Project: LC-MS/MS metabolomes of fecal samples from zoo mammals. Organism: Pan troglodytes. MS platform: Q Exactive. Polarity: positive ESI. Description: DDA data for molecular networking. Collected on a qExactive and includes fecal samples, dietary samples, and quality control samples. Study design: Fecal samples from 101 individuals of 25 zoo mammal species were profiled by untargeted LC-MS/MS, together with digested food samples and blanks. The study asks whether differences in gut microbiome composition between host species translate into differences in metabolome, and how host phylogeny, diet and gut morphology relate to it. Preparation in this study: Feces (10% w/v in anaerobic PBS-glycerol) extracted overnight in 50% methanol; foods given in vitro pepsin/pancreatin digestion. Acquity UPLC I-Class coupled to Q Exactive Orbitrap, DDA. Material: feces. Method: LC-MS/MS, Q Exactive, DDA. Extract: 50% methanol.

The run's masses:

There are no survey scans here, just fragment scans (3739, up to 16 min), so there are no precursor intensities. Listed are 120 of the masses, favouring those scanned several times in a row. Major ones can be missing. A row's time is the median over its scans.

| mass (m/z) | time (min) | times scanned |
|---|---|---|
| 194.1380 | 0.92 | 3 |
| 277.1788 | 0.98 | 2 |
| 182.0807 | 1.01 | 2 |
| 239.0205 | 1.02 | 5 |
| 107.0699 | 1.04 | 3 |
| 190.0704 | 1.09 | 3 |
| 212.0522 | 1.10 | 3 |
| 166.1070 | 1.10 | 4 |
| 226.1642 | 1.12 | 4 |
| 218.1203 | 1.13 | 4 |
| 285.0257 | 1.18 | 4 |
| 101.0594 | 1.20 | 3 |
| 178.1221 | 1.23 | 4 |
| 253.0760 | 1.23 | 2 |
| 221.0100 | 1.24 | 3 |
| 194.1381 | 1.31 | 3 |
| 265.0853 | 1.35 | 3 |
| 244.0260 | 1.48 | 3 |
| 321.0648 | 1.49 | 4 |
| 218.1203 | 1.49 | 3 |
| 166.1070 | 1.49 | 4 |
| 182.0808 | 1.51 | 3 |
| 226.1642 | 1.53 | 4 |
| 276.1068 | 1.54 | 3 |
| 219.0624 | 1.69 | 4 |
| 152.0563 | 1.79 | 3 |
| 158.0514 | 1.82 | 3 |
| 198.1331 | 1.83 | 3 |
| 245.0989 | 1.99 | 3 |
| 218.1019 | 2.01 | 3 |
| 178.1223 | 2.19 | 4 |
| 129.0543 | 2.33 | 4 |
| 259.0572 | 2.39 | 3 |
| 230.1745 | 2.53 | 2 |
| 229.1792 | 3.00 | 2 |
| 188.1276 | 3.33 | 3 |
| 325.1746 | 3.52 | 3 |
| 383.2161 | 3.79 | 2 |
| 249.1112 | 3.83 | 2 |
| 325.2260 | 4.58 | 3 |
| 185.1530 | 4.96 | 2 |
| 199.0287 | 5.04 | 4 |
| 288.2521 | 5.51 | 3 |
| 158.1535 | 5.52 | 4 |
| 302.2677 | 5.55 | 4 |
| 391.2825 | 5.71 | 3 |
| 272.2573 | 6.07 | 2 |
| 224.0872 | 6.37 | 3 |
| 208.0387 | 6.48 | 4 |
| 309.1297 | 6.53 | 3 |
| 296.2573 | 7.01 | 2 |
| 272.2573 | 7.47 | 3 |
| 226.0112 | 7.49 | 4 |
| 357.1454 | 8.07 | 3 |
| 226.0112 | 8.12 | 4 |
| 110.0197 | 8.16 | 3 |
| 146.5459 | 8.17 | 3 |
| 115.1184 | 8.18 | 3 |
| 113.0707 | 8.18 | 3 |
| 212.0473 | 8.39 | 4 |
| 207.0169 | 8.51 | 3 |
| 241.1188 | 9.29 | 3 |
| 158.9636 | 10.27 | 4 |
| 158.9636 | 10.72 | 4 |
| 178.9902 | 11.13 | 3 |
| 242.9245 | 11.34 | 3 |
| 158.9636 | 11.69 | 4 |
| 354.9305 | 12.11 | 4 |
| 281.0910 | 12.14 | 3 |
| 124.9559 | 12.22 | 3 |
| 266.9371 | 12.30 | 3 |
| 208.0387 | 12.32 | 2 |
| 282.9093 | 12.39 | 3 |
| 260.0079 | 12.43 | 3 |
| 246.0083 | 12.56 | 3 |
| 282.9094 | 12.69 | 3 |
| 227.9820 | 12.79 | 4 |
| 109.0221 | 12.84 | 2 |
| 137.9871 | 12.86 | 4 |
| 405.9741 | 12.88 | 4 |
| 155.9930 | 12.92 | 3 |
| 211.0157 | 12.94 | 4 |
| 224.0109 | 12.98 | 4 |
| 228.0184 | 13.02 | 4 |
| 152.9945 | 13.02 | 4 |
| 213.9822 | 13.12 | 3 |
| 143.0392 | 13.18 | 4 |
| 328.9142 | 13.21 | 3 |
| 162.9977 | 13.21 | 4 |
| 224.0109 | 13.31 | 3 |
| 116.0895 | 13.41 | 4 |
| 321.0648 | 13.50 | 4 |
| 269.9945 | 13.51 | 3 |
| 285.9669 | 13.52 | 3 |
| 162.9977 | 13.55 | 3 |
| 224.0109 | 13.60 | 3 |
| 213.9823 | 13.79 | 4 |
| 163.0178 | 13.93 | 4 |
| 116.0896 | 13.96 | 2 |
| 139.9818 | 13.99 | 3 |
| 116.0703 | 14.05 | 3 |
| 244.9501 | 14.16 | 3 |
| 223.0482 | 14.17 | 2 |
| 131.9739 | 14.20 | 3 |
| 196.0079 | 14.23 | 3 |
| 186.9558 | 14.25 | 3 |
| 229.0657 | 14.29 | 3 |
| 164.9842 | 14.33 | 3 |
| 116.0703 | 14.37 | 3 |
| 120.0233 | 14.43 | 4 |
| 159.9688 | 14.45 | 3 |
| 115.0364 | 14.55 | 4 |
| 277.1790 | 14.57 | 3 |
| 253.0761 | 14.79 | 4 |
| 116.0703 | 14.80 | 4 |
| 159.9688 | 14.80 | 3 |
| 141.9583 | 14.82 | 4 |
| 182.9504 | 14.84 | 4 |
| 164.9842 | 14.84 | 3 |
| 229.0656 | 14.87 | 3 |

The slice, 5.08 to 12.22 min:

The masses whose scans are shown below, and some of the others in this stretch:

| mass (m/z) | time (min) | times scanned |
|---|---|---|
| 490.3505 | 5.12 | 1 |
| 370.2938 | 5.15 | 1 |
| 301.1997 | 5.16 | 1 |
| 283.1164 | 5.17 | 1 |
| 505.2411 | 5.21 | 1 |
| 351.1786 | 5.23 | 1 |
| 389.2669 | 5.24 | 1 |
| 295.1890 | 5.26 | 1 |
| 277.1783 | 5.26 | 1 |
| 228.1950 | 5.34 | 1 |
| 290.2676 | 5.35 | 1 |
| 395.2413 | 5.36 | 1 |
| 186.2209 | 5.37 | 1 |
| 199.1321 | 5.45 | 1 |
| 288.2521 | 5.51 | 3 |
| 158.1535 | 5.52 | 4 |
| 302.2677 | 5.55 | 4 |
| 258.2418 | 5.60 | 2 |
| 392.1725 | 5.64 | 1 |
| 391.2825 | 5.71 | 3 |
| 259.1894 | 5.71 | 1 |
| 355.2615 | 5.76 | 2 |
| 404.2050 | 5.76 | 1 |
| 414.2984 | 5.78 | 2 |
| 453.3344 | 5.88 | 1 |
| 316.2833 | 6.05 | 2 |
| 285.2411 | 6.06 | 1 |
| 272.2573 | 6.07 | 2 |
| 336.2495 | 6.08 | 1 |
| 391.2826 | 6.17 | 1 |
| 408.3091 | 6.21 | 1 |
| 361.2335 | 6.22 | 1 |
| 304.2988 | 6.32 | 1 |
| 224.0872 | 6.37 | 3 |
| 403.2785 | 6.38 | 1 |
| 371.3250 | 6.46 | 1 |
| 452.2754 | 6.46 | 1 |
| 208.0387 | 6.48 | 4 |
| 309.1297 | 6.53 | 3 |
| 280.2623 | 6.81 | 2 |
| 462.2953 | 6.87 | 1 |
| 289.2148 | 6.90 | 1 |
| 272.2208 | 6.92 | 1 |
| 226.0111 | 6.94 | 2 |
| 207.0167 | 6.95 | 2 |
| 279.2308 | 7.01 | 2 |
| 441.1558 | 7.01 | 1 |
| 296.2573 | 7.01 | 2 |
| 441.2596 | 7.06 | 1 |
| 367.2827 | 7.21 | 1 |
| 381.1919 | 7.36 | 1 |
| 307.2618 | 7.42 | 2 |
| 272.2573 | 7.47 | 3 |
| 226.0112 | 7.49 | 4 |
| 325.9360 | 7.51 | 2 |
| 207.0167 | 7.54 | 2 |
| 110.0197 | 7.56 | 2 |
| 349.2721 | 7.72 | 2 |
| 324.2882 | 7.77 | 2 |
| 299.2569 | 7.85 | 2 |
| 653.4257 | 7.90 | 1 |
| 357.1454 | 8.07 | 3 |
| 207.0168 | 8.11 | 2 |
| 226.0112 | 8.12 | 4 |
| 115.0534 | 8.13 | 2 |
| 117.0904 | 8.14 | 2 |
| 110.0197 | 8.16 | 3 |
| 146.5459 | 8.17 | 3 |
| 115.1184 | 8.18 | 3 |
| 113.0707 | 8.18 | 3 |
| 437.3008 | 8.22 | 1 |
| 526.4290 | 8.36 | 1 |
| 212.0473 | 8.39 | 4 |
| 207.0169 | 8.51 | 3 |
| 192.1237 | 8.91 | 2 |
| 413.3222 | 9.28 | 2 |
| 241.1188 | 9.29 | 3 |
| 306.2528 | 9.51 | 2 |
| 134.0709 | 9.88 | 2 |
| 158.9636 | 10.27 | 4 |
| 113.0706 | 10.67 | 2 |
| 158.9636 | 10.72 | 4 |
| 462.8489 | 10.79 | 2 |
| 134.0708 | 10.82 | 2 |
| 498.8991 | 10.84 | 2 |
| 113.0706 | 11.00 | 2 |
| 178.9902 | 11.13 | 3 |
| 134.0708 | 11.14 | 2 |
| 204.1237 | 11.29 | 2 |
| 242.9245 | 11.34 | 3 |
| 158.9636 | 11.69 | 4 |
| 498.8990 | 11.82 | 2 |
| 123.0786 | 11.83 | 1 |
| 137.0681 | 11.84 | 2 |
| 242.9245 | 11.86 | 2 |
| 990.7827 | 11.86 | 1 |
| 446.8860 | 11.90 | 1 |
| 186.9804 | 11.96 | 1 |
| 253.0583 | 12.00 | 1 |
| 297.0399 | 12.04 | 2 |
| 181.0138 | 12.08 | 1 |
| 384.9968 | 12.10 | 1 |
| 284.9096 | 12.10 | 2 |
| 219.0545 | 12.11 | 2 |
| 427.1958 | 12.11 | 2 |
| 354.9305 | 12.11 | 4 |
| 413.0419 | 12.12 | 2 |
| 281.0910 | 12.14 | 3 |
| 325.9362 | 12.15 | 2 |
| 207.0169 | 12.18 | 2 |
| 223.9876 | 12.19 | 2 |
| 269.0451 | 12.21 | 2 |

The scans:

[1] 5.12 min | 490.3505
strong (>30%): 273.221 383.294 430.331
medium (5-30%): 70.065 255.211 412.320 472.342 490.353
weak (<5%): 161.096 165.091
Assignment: The ion is C29H48NO5+. Class: Steroids and steroid derivatives.
Peak formulas, by exact mass: 70.065 C4H8N+ | 161.096 C11H13O+ | 255.211 C19H27+ | 273.221 C19H29O+ | 383.294 C26H39O2+ (C3H9NO3 lost) | 412.320 C27H42NO2+ (C2H6O3 lost) | 430.331 C27H44NO3+ (C2H4O2 lost) | 472.342 C29H46NO4+ (H2O lost) | 490.353 C29H48NO5+ (precursor)

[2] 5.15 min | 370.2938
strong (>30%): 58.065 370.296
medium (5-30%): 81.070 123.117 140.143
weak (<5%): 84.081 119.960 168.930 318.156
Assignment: The ion is C21H40NO4+. Class: Fatty Acyls.
Peak formulas, by exact mass: 58.065 C3H8N+ | 81.070 C6H9+ | 123.117 C9H15+ | 140.143 C9H18N+ | 370.296 C21H40NO4+ (precursor)

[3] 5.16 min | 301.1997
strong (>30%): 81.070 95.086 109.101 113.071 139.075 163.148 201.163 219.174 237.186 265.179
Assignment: C16H29O5+; most likely C16H28O5 as [M+H]+. No structure assigned.
Peak formulas, by exact mass: 81.070 C6H9+ | 95.086 C7H11+ | 109.101 C8H13+ (C8H16O5 lost) | 139.075 C8H11O2+ (C8H18O3 lost) | 163.148 C12H19+ (C4H10O5 lost) | 201.163 C15H21+ | 219.174 C15H23O+ | 237.186 C15H25O2+ (CH2O2 + H2O lost) | 265.179 C16H25O3+ (2 H2O lost)
Possible structures for C16H28O5 [M+H]+ (probability): O=C(O)CCCCCCCC(=O)CCCCCCC(=O)O (in silico), p=0.11 | not listed, p=0.89

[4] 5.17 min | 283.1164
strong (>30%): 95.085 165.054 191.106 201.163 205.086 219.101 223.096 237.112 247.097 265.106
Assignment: C14H19O6+; most likely C14H18O6 as [M+H]+. No structure assigned.
Peak formulas, by exact mass: 95.085 C7H11+ (C7H8O6 lost) | 165.054 C9H9O3+ (C5H10O3 lost) | 191.106 C12H15O2+ (C2H4O4 lost) | 205.086 C12H13O3+ (C2H6O3 lost) | 219.101 C13H15O3+ (CH2O2 + H2O lost) | 223.096 C12H15O4+ (C2H4O2 lost) | 237.112 C13H17O4+ (CH2O2 lost) | 247.097 C14H15O4+ (2 H2O lost) | 265.106 C14H17O5+ (H2O lost)

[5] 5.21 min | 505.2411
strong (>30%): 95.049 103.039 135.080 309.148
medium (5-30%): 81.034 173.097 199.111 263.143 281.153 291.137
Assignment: C27H37O9+; most likely C27H36O9 as [M+H]+. No structure assigned.
Peak formulas, by exact mass: 81.034 C5H5O+ | 95.049 C6H7O+ | 103.039 C4H7O3+ | 135.080 C9H11O+ | 173.097 C12H13O+ | 199.111 C14H15O+ | 263.143 C19H19O+ | 281.153 C19H21O2+ | 309.148 C20H21O3+ (C7H16O6 lost)

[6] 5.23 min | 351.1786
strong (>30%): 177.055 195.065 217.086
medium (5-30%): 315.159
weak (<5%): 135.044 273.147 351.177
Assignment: Best ion formula, uncertain: C19H27O6+.
Peak formulas, by exact mass: 135.044 C8H7O2+ | 177.055 C10H9O3+ (C9H18O3 lost) | 195.065 C10H11O4+ (C9H16O2 lost) | 217.086 C13H13O3+ (C6H14O3 lost) | 315.159 C19H23O4+ (2 H2O lost) | 351.177 C19H27O6+ (precursor)

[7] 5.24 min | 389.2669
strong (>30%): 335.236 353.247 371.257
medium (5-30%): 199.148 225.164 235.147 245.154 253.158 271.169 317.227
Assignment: The ion is C24H37O4+. Class: Steroids and steroid derivatives.
Peak formulas, by exact mass: 199.148 C15H19+ (C9H18O4 lost) | 225.164 C17H21+ (C7H16O4 lost) | 245.154 C16H21O2+ (C8H16O2 lost) | 271.169 C18H23O2+ (C6H14O2 lost) | 317.227 C24H29+ | 335.236 C24H31O+ (3 H2O lost) | 353.247 C24H33O2+ (2 H2O lost) | 371.257 C24H35O3+ (H2O lost)

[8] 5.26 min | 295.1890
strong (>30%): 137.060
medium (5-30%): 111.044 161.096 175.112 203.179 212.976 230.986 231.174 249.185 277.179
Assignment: The ion is C17H27O4+.
Peak formulas, by exact mass: 111.044 C6H7O2+ (C11H20O2 lost) | 137.060 C8H9O2+ (C9H18O2 lost) | 161.096 C11H13O+ (C6H14O3 lost) | 175.112 C12H15O+ (C5H12O3 lost) | 203.179 C15H23+ (C2H4O4 lost) | 231.174 C16H23O+ (CH2O2 + H2O lost) | 249.185 C16H25O2+ (CH2O2 lost) | 277.179 C17H25O3+ (H2O lost)

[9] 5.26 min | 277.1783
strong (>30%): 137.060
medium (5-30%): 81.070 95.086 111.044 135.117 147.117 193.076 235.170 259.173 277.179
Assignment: The ion is C17H25O3+.
Peak formulas, by exact mass: 81.070 C6H9+ (C11H16O3 lost) | 95.086 C7H11+ (C10H14O3 lost) | 111.044 C6H7O2+ (C11H18O lost) | 135.117 C10H15+ (C7H10O3 lost) | 137.060 C8H9O2+ (C9H16O lost) | 147.117 C11H15+ (C6H10O3 lost) | 235.170 C15H23O2+ (C2H2O lost) | 277.179 C17H25O3+ (precursor)

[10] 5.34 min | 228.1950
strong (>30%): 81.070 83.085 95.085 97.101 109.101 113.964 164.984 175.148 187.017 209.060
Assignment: Formula only (level 4): ion C13H26NO2+; adduct uncertain.
Peak formulas, by exact mass: 81.070 C6H9+ (C7H17NO2 lost) | 83.085 C6H11+ (C7H15NO2 lost) | 95.085 C7H11+ (C6H15NO2 lost) | 97.101 C7H13+ (C6H13NO2 lost) | 109.101 C8H13+ (C5H13NO2 lost) | 175.148 C13H19+ (2 H2O + NH3 lost)

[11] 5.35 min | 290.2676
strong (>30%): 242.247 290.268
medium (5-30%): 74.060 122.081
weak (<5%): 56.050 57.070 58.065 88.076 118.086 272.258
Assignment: C16H36NO3+; most likely C16H35NO3 as [M+H]+. No structure assigned. Class: Organonitrogen compounds.
Peak formulas, by exact mass: 56.050 C3H6N+ | 57.070 C4H9+ | 58.065 C3H8N+ | 74.060 C3H8NO+ | 88.076 C4H10NO+ | 118.086 C5H12NO2+ (C11H24O lost) | 122.081 C4H12NO3+ (C12H24 lost) | 242.247 C15H32NO+ (CH4O2 lost) | 272.258 C16H34NO2+ (H2O lost) | 290.268 C16H36NO3+ (precursor)
Possible structures for C16H35NO3 [M+H]+ (probability): N,N-bis(2-hydroxyethyl)dodecan-1-amine oxide, CCCCCCCCCCCC[N+]([O-])(CCO)CCO, p=0.49 | not listed, p=0.51

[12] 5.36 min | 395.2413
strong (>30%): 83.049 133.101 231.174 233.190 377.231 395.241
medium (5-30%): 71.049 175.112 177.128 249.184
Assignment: The ion is C22H35O6+.
Peak formulas, by exact mass: 71.049 C4H7O+ | 83.049 C5H7O+ | 133.101 C10H13+ | 175.112 C12H15O+ | 177.128 C12H17O+ | 231.174 C16H23O+ (C6H12O5 lost) | 233.190 C16H25O+ (C6H10O5 lost) | 249.184 C16H25O2+ (C6H10O4 lost) | 377.231 C22H33O5+ (H2O lost) | 395.241 C22H35O6+ (precursor)

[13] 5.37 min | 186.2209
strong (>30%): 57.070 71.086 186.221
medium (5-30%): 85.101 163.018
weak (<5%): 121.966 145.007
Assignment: The ion is C12H28N+. Class: Organonitrogen compounds.
Peak formulas, by exact mass: 57.070 C4H9+ (C8H19N lost) | 71.086 C5H11+ (C7H17N lost) | 85.101 C6H13+ (C6H15N lost) | 186.221 C12H28N+ (precursor)

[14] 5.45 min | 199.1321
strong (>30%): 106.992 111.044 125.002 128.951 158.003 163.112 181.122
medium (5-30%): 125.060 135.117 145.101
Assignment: C11H19O3+; most likely C11H18O3 as [M+H]+. No structure assigned.
Peak formulas, by exact mass: 111.044 C6H7O2+ (C5H12O lost) | 125.060 C7H9O2+ (C4H10O lost) | 135.117 C10H15+ (CH2O2 + H2O lost) | 145.101 C11H13+ (3 H2O lost) | 163.112 C11H15O+ (2 H2O lost) | 181.122 C11H17O2+ (H2O lost)

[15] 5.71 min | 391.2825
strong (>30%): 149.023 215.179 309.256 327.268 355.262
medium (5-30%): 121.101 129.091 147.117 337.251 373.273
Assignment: Level 3: C24H38O4 | [M+H]+ | 12-Ketolithocholic acid or isomer | CC(CCC(=O)O)C1CCC2C3CCC4CC(O)CCC4(C)C3CC(=O)C12C.
Peak formulas, by exact mass: 121.101 C9H13+ | 147.117 C11H15+ | 149.023 C8H5O3+ | 215.179 C16H23+ (C8H16O4 lost) | 327.268 C23H35O+ (CH2O2 + H2O lost) | 337.251 C24H33O+ (3 H2O lost) | 355.262 C24H35O2+ (2 H2O lost) | 373.273 C24H37O3+ (H2O lost)

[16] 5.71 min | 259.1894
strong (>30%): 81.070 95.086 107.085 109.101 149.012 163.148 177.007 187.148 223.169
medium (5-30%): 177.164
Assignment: C14H27O4+; most likely C14H26O4 as [M+H]+. No structure assigned.
Peak formulas, by exact mass: 81.070 C6H9+ (C8H18O4 lost) | 95.086 C7H11+ (C7H16O4 lost) | 107.085 C8H11+ | 109.101 C8H13+ (C6H14O4 lost) | 163.148 C12H19+ | 177.164 C13H21+ | 187.148 C14H19+ | 223.169 C14H23O2+ (2 H2O lost)

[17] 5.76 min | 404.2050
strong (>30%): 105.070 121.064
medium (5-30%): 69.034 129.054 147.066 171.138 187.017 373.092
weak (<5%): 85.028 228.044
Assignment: C22H30NO6+; most likely C22H26O6 as [M+NH4]+. No structure assigned.
Peak formulas, by exact mass: 69.034 C4H5O+ | 85.028 C4H5O2+ | 105.070 C8H9+ | 121.064 C8H9O+ | 129.054 C6H9O3+ | 147.066 C6H11O4+ | 171.138 C10H19O2+
Possible structures for C22H26O6 [M+NH4]+ (probability): Cc1ccc(C2OC3COC(c4ccc(C)cc4)OC3C(C(O)CO)O2)cc1, p=0.47 | Cc1ccc(C2OCC(C(O)C(O)C3COC(c4ccc(C)cc4)O3)O2)cc1, p=0.09 | Cc1ccccc1C1OC2COC(c3ccccc3C)OC2C(C(O)CO)O1, p=0.04 | Cc1ccc(C2OCC(C3OC(c4ccc(C)cc4)OC3C(O)CO)O2)cc1, p=0.03 | not listed, p=0.37

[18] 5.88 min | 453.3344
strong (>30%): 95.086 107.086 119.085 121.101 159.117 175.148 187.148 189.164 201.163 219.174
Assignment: The ion is C30H45O3+. Class: Prenol lipids.
Peak formulas, by exact mass: 95.086 C7H11+ | 107.086 C8H11+ | 119.085 C9H11+ | 121.101 C9H13+ | 159.117 C12H15+ | 175.148 C13H19+ | 187.148 C14H19+ | 189.164 C14H21+ | 201.163 C15H21+ | 219.174 C15H23O+

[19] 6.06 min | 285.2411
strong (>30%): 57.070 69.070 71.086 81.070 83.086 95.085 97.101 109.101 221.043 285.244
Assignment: The ion is C17H33O3+. Class: Glycerolipids.
Peak formulas, by exact mass: 57.070 C4H9+ | 69.070 C5H9+ | 71.086 C5H11+ | 81.070 C6H9+ | 83.086 C6H11+ | 95.085 C7H11+ (C10H22O3 lost) | 97.101 C7H13+ (C10H20O3 lost) | 109.101 C8H13+ (C9H20O3 lost) | 285.244 C17H33O3+ (precursor)

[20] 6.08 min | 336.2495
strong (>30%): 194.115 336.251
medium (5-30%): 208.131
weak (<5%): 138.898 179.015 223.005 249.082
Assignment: The ion is C18H35NNaO3+.
Peak formulas, by exact mass: 194.115 C9H17NNaO2+ (C9H18O lost) | 208.131 C10H19NNaO2+ (C8H16O lost) | 336.251 C18H35NNaO3+ (precursor)
Possible structures for C18H35NO3 [M+Na]+ (probability): 9-(nonanoylamino)nonanoic Acid, CCCCCCCCC(=O)NCCCCCCCCC(=O)O, p=0.09 | N-palmitoylglycine, CCCCCCCCCCCCCCCC(=O)NCC(=O)O, p=0.04 | GABA-C14:0, CCCCCCCCCCCCCC(=O)NCCCC(=O)O, p=0.03 | not listed, p=0.84

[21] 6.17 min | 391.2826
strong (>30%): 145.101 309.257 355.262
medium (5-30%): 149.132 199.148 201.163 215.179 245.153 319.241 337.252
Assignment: [M+H]+ of 12-Ketolithocholic acid (C24H38O4); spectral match. CC(CCC(=O)O)C1CCC2C3CCC4CC(O)CCC4(C)C3CC(=O)C12C. Class: Lipids and lipid-like molecules / Steroids and steroid derivatives.
Peak formulas, by exact mass: 145.101 C11H13+ | 149.132 C11H17+ | 199.148 C15H19+ (C9H20O4 lost) | 201.163 C15H21+ (C9H18O4 lost) | 215.179 C16H23+ (C8H16O4 lost) | 245.153 C16H21O2+ (C8H18O2 lost) | 309.257 C23H33+ | 319.241 C24H31+ | 337.252 C24H33O+ (3 H2O lost) | 355.262 C24H35O2+ (2 H2O lost)

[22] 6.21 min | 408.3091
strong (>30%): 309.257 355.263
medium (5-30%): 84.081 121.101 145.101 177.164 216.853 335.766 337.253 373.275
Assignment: Appears at about the same time as scan 21, and the two masses fit one molecule, C24H38O4, as [M+H]+ there and [M+NH4]+ here. The ion is then C24H42NO4+.
Peak formulas, by exact mass: 121.101 C9H13+ | 145.101 C11H13+ | 177.164 C13H21+ | 309.257 C23H33+ | 337.253 C24H33O+ | 355.263 C24H35O2+ (2 H2O + NH3 lost) | 373.275 C24H37O3+ (H2O + NH3 lost)

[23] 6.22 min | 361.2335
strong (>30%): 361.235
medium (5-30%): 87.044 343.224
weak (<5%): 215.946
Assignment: Best ion formula, uncertain: C20H34NaO4+.
Peak formulas, by exact mass: 87.044 C4H7O2+ | 343.224 C20H32NaO3+ (H2O lost) | 361.235 C20H34NaO4+ (precursor)

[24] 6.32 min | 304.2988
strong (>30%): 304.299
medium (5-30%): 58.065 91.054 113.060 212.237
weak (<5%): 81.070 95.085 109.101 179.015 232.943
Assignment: The ion is C21H38N+.
Peak formulas, by exact mass: 58.065 C3H8N+ | 91.054 C7H7+ | 212.237 C14H30N+ (C7H8 lost) | 304.299 C21H38N+ (precursor)

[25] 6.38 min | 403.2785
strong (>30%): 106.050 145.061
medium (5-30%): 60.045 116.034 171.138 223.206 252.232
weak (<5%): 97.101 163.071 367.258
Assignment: C20H39N2O6+; most likely C20H38N2O6 as [M+H]+. No structure assigned. Class: Carboxylic acids and derivatives.
Peak formulas, by exact mass: 60.045 C2H6NO+ | 106.050 C3H8NO3+ | 116.034 C4H6NO3+ | 145.061 C5H9N2O3+ | 171.138 C10H19O2+ | 223.206 C15H27O+ (C5H12N2O5 lost) | 252.232 C16H30NO+ (C4H9NO5 lost) | 367.258 C20H35N2O4+ (2 H2O lost)
Possible structures for C20H38N2O6 [M+H]+ (probability): CC(C)CCCCCCCCCC(O)CC(=O)NCC(=O)NC(CO)C(=O)O (in silico), p=0.12 | CCCCCCCCCCCCC(O)CC(=O)NCC(=O)NC(CO)C(=O)O (in silico), p=0.06 | not listed, p=0.82

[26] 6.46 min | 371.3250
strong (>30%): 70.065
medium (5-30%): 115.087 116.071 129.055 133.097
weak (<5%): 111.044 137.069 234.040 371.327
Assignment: The ion is C21H43N2O3+. Class: Carboxylic acids and derivatives.
Peak formulas, by exact mass: 70.065 C4H8N+ | 115.087 C5H11N2O+ | 116.071 C5H10NO2+ | 129.055 C6H9O3+ | 133.097 C5H13N2O2+ | 371.327 C21H43N2O3+ (precursor)

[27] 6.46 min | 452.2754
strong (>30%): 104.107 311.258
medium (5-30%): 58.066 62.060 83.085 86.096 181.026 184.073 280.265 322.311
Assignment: The ion is C21H43NO7P+.
Peak formulas, by exact mass: 58.066 C3H8N+ | 62.060 C2H8NO+ | 83.085 C6H11+ | 86.096 C5H12N+ | 104.107 C5H14NO+ | 181.026 C5H10O5P+ | 184.073 C5H15NO4P+ | 311.258 C19H35O3+ (C2H8NO4P lost)

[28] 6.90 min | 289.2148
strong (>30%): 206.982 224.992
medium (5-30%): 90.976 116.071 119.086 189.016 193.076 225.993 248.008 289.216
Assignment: The ion is C19H29O2+. A better scan would help confirm this. Some main peaks are unassigned, so the spectrum may be mixed.

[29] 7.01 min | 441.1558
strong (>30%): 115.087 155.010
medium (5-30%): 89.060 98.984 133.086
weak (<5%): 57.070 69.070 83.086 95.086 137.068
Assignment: Small ions: 133.086 C6H13O3+, 115.087 C5H11N2O+, 89.060 C4H9O2+. Commonly read as 89.060 (polyethylene glycol unit), though other structures fit. Tentative formulas, best first: C24H26ClN2O4+, score 0.34.

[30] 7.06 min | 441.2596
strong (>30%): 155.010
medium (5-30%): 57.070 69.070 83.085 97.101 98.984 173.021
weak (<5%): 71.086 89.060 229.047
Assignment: Tentatively the lipid LPG O-14:1 (C20H41O8P, [M+H]+).
Peak formulas, by exact mass: 57.070 C4H9+ | 69.070 C5H9+ | 71.086 C5H11+ | 83.085 C6H11+ | 89.060 C4H9O2+ | 97.101 C7H13+ | 98.984 H4O4P+ | 155.010 C3H8O5P+ | 173.021 C3H10O6P+ | 229.047 C6H14O7P+

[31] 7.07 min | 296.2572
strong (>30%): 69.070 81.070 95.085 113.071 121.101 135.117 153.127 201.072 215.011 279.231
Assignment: The ion is C18H34NO2+. A better scan would help confirm this.
Peak formulas, by exact mass: 69.070 C5H9+ | 81.070 C6H9+ | 95.085 C7H11+ | 121.101 C9H13+ (C9H21NO2 lost) | 135.117 C10H15+ (C8H19NO2 lost) | 153.127 C10H17O+ (C8H17NO lost) | 279.231 C18H31O2+ (NH3 lost)

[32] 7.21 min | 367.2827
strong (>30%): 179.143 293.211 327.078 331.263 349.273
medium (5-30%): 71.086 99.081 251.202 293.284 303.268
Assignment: C22H39O4+; most likely C22H38O4 as [M+H]+. No structure assigned.
Peak formulas, by exact mass: 71.086 C5H11+ | 99.081 C6H11O+ | 179.143 C12H19O+ (C10H20O3 lost) | 293.211 C18H29O3+ (C4H10O lost) | 293.284 C20H37O+ (C2H2O3 lost) | 303.268 C21H35O+ (CH2O2 + H2O lost) | 331.263 C22H35O2+ (2 H2O lost) | 349.273 C22H37O3+ (H2O lost)

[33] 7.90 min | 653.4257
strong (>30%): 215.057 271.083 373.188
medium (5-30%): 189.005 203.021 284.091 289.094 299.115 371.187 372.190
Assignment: Tentative formulas, best first: C35H62N2O7P+, score 0.38.

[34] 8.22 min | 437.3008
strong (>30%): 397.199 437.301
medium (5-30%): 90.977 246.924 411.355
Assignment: The ion is C27H42NaO3+. This ion alone may not settle the call. Some main peaks are unassigned, so the spectrum may be mixed.

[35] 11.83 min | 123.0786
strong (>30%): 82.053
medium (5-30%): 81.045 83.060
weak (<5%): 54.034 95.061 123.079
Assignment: Small ions: 83.060 C4H7N2+, 81.045 C4H5N2+.

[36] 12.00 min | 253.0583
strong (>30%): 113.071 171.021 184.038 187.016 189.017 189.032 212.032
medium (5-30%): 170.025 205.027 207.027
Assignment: Small ions: 113.071 C5H9N2O+.

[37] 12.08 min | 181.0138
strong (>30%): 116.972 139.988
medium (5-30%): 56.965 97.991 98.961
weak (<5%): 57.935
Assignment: Reads as inorganic or metal-containing ion.

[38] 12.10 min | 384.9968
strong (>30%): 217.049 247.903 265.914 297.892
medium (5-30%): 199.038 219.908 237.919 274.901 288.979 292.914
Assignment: Reads as inorganic or metal-containing ion.

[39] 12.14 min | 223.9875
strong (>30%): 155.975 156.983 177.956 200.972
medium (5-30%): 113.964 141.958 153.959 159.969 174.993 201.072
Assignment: Reads as inorganic or metal-containing ion.

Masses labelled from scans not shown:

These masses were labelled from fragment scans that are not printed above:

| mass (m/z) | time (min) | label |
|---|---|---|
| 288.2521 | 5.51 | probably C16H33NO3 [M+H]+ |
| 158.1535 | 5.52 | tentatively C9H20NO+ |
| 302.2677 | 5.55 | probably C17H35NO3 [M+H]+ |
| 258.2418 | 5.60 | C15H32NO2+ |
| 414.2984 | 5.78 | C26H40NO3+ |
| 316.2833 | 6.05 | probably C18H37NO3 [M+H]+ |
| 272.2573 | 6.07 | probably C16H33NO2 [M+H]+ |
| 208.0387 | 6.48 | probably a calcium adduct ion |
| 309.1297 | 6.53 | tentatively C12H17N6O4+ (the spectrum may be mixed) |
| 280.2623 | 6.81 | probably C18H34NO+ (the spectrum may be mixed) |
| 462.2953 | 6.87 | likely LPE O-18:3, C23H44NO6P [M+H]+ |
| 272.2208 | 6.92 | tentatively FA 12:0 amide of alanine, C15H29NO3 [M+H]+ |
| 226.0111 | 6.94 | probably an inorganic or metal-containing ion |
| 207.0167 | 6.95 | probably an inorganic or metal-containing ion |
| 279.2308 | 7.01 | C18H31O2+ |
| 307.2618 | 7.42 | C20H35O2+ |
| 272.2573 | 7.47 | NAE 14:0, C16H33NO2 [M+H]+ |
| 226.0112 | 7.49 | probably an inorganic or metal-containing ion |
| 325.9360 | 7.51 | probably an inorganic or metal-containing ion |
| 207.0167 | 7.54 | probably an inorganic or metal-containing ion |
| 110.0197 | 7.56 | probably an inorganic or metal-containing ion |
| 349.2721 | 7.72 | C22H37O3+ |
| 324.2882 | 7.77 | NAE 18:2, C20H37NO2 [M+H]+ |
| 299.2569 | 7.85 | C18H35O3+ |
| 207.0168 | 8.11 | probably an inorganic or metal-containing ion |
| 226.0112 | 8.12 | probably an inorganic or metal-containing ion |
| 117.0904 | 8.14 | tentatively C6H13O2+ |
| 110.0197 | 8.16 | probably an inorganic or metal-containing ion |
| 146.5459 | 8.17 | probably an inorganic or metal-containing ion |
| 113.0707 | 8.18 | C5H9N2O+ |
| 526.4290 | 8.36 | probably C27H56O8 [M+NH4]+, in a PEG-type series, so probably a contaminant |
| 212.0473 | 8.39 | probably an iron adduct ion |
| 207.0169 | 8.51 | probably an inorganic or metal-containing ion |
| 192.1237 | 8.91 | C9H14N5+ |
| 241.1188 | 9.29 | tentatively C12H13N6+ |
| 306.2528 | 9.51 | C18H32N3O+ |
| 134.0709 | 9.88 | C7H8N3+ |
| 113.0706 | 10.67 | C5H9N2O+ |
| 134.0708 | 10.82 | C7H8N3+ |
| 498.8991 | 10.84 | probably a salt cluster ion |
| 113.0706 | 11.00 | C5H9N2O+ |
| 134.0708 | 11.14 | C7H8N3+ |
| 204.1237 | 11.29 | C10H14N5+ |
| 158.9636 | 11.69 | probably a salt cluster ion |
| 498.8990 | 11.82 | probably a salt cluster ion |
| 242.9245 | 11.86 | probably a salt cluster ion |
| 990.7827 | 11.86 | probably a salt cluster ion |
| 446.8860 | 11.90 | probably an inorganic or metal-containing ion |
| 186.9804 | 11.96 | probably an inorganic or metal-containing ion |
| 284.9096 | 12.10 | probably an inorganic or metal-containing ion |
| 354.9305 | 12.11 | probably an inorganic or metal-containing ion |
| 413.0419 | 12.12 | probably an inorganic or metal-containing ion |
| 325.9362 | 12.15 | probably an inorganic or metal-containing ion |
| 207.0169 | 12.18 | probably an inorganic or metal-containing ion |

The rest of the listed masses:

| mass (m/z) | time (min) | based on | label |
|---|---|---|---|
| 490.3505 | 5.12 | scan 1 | C29H48NO5+ |
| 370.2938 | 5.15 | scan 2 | C21H40NO4+ |
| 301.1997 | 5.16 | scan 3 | probably C16H28O5 [M+H]+ |
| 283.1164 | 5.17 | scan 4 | probably C14H18O6 [M+H]+ |
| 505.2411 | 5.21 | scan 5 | probably C27H36O9 [M+H]+ |
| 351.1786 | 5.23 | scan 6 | tentatively C19H27O6+ |
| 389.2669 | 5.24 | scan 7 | C24H37O4+ |
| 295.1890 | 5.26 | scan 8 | C17H27O4+ |
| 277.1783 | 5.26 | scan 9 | C17H25O3+ |
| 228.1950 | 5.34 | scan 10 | C13H26NO2+ |
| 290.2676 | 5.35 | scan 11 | probably C16H35NO3 [M+H]+ |
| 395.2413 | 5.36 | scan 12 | C22H35O6+ |
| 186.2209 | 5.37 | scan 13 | C12H28N+ |
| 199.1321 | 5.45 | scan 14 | probably C11H18O3 [M+H]+ |
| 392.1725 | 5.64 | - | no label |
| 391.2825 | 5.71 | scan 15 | tentatively 12-Ketolithocholic acid or an isomer, C24H38O4 [M+H]+ |
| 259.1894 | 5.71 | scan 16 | probably C14H26O4 [M+H]+ |
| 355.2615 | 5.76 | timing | probably [M+H-2H2O]+ of the molecule that gives 391.2825 (tentatively 12-Ketolithocholic acid or an isomer) |
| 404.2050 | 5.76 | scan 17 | probably C22H26O6 [M+NH4]+ |
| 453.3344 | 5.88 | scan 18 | C30H45O3+ |
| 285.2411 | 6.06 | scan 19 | C17H33O3+ |
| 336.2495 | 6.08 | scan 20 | C18H35NNaO3+ |
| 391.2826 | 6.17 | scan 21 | putatively 12-Ketolithocholic acid, C24H38O4 [M+H]+ |
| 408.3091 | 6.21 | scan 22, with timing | probably [M+NH4]+ of the molecule that gives 391.2826 (putatively 12-Ketolithocholic acid) |
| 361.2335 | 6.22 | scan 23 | tentatively C20H34NaO4+ |
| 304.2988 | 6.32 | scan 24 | C21H38N+ |
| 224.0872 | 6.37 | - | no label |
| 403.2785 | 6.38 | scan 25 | probably C20H38N2O6 [M+H]+ |
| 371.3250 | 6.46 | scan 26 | C21H43N2O3+ |
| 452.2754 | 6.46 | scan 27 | C21H43NO7P+ |
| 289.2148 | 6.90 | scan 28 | probably C19H29O2+ (the spectrum may be mixed) |
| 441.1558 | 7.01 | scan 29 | no label |
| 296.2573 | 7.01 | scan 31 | probably C18H34NO2+ |
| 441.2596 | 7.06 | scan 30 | tentatively LPG O-14:1, C20H41O8P [M+H]+ |
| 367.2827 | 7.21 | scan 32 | probably C22H38O4 [M+H]+ |
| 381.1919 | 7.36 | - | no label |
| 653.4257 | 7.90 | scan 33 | no label |
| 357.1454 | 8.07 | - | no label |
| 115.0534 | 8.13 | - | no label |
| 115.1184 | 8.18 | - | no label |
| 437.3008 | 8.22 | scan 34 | probably C27H42NaO3+ (the spectrum may be mixed) |
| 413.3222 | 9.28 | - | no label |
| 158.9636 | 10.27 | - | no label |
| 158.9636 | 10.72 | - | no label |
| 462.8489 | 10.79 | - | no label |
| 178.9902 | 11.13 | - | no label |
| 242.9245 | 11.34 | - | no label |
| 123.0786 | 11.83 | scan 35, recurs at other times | no label (perhaps background, or a peak's tail) |
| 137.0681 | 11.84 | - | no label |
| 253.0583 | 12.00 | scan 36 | no label |
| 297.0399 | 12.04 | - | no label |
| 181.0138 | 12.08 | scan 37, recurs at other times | probably an inorganic or metal-containing ion (perhaps background, or a peak's tail) |
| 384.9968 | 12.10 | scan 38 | probably an inorganic or metal-containing ion |
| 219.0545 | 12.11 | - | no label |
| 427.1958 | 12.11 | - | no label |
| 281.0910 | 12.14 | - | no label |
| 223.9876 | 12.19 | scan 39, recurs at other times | probably an inorganic or metal-containing ion (perhaps background, or a peak's tail) |
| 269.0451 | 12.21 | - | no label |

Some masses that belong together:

- At 5.71 min, 2 masses probably come from one molecule, tentatively 12-Ketolithocholic acid or an isomer (C24H38O4): 391.2825 [M+H]+ and 355.2615 [M+H-2H2O]+.
- At 6.17 min, 2 masses probably come from one molecule, putatively 12-Ketolithocholic acid (C24H38O4): 391.2826 [M+H]+ and 408.3091 [M+NH4]+.